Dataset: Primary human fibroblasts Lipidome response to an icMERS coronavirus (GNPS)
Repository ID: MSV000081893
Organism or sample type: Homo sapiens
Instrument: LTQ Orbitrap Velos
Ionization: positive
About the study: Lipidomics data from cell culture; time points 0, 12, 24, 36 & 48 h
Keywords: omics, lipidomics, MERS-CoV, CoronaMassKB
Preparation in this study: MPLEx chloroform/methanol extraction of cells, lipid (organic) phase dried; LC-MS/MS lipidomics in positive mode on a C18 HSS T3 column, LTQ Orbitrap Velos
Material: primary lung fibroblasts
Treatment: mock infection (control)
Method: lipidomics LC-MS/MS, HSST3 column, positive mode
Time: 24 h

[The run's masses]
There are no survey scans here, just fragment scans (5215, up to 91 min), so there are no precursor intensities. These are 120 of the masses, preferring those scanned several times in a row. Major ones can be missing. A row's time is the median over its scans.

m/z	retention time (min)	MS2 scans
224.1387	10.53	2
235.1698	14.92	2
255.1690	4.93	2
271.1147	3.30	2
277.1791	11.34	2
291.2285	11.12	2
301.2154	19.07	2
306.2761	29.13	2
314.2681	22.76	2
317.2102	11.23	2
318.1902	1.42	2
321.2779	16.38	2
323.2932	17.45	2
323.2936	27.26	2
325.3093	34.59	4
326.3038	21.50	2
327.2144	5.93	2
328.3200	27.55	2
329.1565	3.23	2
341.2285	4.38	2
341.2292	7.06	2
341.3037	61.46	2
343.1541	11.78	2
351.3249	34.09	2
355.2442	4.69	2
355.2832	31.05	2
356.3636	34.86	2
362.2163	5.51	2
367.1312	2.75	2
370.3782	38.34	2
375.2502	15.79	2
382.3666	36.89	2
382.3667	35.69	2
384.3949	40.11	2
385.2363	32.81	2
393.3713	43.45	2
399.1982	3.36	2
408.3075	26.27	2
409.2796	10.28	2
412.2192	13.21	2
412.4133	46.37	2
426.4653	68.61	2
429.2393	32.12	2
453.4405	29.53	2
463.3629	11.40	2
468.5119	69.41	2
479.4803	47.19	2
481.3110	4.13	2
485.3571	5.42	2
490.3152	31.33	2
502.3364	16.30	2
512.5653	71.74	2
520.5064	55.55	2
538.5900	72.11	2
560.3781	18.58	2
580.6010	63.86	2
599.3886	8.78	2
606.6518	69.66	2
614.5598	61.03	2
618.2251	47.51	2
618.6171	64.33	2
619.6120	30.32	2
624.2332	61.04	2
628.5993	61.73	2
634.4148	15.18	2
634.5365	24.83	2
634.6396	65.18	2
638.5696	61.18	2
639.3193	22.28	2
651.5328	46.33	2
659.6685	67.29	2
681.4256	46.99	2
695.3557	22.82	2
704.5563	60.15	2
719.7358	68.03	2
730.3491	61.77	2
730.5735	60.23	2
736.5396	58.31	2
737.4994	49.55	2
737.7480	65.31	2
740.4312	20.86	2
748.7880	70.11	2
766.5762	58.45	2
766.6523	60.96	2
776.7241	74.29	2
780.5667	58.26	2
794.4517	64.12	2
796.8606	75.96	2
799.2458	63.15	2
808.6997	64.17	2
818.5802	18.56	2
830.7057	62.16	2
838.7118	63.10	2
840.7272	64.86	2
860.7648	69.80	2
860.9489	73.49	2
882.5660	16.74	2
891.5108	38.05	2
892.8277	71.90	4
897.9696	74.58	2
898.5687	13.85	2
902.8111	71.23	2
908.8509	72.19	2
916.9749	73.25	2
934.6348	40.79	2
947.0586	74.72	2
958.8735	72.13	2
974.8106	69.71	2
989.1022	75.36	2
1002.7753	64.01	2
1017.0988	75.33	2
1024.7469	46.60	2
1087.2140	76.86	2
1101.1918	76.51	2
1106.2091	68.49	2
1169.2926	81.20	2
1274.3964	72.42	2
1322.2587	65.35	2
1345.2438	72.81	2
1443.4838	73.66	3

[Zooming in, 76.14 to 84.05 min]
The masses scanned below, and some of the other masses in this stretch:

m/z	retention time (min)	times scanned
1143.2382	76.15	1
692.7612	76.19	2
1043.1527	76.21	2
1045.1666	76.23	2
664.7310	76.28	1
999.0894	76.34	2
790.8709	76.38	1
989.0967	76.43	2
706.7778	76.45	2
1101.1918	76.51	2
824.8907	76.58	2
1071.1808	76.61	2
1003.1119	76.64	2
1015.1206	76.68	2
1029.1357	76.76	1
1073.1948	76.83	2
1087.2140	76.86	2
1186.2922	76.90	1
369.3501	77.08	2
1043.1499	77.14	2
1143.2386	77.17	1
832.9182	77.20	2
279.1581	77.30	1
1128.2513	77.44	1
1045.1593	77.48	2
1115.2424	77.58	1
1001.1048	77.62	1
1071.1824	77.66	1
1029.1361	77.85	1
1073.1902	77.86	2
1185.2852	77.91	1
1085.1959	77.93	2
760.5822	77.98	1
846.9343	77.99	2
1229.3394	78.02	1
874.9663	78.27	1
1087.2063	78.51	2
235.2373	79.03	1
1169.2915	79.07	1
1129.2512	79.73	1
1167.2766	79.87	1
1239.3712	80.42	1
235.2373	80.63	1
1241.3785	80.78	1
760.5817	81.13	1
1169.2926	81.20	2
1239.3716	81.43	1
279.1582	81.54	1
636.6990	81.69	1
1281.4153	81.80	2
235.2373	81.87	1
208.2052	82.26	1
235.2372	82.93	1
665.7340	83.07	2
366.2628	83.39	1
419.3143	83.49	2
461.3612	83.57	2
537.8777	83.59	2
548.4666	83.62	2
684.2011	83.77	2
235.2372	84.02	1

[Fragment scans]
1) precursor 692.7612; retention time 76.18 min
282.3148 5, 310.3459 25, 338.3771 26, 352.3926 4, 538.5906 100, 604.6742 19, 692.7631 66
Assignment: Reads as inorganic or metal-containing ion. This scan alone may not settle the call. (p = 0.78)

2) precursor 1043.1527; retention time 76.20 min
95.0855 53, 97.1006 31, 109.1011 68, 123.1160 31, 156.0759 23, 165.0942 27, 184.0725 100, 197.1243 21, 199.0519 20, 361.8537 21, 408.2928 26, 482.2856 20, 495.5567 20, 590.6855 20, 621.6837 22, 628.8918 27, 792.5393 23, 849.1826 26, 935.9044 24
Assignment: Low-mass fragments fit 156.0759 C6H10N3O2+, 123.1160 C9H15+, 109.1011 C8H13+, 97.1006 C7H13+, 95.0855 C7H11+.

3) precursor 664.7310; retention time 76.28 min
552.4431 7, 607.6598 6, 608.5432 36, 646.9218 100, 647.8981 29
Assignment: Reads as inorganic or metal-containing ion. (p = 0.80)

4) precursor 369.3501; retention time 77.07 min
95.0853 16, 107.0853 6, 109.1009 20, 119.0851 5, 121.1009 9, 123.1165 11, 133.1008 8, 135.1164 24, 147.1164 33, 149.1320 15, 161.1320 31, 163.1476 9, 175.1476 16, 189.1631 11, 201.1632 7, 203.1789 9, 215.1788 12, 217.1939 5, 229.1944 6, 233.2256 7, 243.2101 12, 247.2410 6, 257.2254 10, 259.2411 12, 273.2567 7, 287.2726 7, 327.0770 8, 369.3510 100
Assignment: Composition C27H45+; not identified further. (p = 1.00) Likely class: Steroids and steroid derivatives.

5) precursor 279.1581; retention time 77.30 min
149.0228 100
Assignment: [M+H]+ of C16H22O4; a weak lead is Dibutyl phthalate, CCCCOC(=O)c1ccccc1C(=O)OCCCC or something close to it. (p = 0.52)

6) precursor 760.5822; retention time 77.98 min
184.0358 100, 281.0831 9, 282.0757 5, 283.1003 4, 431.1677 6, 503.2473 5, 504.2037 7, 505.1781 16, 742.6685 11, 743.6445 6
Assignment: Composition C42H83NO8P+; not identified further. (p = 0.99)

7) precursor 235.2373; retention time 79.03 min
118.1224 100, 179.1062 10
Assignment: Composition C12H31N2O2+; not identified further. (p = 0.97)

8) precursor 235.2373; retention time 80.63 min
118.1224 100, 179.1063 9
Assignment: Composition C12H31N2O2+; not identified further. (p = 0.97)

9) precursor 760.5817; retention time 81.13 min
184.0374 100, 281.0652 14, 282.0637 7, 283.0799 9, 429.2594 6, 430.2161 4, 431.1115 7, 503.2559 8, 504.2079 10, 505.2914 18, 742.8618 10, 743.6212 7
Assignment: Fragment formulas: 505.2914 C25H46O8P+, 429.2594 C19H42O8P+, 184.0374 C4H11NO5P+. Composition C42H83NO8P+; not identified further. (p = 0.98)

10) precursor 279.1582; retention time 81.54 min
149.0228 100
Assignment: [M+H]+ of C16H22O4; a weak lead is Dibutyl phthalate, CCCCOC(=O)c1ccccc1C(=O)OCCCC or something close to it. (p = 0.52)

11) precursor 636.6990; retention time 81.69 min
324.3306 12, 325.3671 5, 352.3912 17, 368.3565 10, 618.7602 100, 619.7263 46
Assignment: Tentative composition C43H90NO+.

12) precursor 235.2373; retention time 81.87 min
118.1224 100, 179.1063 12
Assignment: Composition C12H31N2O2+; not identified further. (p = 0.97)

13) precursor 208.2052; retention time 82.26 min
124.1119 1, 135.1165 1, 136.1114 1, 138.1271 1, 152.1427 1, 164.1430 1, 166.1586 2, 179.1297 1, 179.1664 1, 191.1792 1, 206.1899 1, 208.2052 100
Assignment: Fragment formulas: 166.1586 C11H20N+, 152.1427 C10H18N+, 138.1271 C9H16N+. Composition C14H26N+; not identified further. (p = 1.00)

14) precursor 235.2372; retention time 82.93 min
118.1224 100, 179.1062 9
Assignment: Composition C12H31N2O2+; not identified further. (p = 0.97)

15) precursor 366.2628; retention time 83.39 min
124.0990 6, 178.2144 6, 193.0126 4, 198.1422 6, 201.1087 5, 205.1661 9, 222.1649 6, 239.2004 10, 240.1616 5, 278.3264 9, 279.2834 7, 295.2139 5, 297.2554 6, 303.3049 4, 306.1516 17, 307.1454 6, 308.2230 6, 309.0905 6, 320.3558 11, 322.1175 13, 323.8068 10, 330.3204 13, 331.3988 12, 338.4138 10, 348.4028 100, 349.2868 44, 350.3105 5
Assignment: Tentative composition C21H36NO4+. Much of the strong signal is not assigned to this ion.

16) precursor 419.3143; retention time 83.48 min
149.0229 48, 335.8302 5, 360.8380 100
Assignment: Likely formula C26H42O4 ([M+H]+, ion C26H43O4+). Much of the strong signal is not assigned to this ion.

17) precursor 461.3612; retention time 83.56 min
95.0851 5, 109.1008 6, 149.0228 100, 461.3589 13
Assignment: Fragment formulas: 149.0228 C8H5O3+, 109.1008 C8H13+, 95.0851 C7H11+. Likely formula C29H48O4 ([M+H]+, ion C29H49O4+). (p = 0.89). Likely class: Benzene and substituted derivatives.
Ranked candidates for C29H48O4 [M+H]+: 0.19 1-O-decyl 2-O-undecyl benzene-1,2-dicarboxylate, CCCCCCCCCCCOC(=O)c1ccccc1C(=O)OCCCCCCCCCC; 0.07 2-henicosoxycarbonylbenzoic acid, CCCCCCCCCCCCCCCCCCCCCOC(=O)c1ccccc1C(=O)O; 0.03 1-O-decyl 2-O-(9-methyldecyl) benzene-1,2-dicarboxylate, CCCCCCCCCCOC(=O)c1ccccc1C(=O)OCCCCCCCCC(C)C; 0.71 other

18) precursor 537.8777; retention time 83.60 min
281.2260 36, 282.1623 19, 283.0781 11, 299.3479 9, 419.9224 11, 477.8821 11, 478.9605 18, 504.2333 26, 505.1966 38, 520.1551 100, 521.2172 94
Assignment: Reads as inorganic or metal-containing ion. This scan alone may not settle the call. (p = 0.78)

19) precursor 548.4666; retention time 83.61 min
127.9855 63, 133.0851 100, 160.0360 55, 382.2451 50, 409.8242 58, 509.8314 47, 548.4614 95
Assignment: Tentative composition C34H62NO4+. This scan alone may not settle the call.

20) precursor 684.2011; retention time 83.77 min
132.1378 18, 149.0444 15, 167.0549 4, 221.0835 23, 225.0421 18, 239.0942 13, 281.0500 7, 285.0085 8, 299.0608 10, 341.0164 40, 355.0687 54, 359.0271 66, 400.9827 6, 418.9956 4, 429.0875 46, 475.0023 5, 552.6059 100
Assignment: Reads as siloxane background ion. (p = 0.95)

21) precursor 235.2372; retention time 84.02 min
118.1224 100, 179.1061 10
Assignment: Composition C12H31N2O2+; not identified further. (p = 0.97)

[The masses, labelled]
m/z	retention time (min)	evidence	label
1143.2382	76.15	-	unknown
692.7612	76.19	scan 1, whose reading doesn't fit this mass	unknown
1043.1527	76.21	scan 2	unknown
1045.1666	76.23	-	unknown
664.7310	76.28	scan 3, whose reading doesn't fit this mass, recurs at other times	unknown (perhaps background, or a peak's tail)
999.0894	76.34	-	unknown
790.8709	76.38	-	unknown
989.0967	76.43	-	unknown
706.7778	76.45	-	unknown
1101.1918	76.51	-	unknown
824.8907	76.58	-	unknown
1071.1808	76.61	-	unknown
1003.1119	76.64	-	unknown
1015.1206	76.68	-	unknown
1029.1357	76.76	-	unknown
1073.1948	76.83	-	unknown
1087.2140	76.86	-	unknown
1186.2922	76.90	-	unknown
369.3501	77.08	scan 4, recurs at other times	C27H45+ (perhaps background, or a peak's tail)
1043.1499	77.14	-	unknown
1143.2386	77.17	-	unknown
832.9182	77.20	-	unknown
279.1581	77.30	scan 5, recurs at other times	tentatively Dibutyl phthalate or an isomer, C16H22O4 [M+H]+, usually a lab contaminant (perhaps background, or a peak's tail)
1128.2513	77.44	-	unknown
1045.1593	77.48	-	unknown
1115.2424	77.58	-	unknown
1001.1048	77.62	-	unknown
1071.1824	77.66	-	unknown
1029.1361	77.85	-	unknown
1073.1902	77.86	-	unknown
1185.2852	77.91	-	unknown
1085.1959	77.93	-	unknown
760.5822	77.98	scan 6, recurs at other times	C42H83NO8P+ (perhaps background, or a peak's tail)
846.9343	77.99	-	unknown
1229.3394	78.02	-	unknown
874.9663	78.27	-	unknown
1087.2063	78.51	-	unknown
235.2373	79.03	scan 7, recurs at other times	C12H31N2O2+ (perhaps background, or a peak's tail)
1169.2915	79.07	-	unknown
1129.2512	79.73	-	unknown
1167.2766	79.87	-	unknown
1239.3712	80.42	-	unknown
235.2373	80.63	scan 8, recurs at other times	C12H31N2O2+ (perhaps background, or a peak's tail)
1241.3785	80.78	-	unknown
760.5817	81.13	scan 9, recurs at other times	C42H83NO8P+ (perhaps background, or a peak's tail)
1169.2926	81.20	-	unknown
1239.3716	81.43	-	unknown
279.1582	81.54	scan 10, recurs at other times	tentatively Dibutyl phthalate or an isomer, C16H22O4 [M+H]+, usually a lab contaminant (perhaps background, or a peak's tail)
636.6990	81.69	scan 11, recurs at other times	tentatively C43H90NO+ (perhaps background, or a peak's tail)
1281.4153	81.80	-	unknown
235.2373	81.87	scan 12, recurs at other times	C12H31N2O2+ (perhaps background, or a peak's tail)
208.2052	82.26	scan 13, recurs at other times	C14H26N+ (perhaps background, or a peak's tail)
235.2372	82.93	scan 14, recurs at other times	C12H31N2O2+ (perhaps background, or a peak's tail)
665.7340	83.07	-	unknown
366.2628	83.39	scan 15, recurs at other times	tentatively C21H36NO4+ (the spectrum may be mixed) (perhaps background, or a peak's tail)
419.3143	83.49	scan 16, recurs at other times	probably C26H42O4 [M+H]+ (the spectrum may be mixed) (perhaps background, or a peak's tail)
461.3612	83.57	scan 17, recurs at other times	probably C29H48O4 [M+H]+ (perhaps background, or a peak's tail)
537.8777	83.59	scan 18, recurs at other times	probably an inorganic or metal-containing ion (perhaps background, or a peak's tail)
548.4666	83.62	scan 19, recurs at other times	tentatively C34H62NO4+ (perhaps background, or a peak's tail)
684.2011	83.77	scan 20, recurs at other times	probably a siloxane background ion (perhaps background, or a peak's tail)
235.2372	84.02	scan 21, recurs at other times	C12H31N2O2+ (perhaps background, or a peak's tail)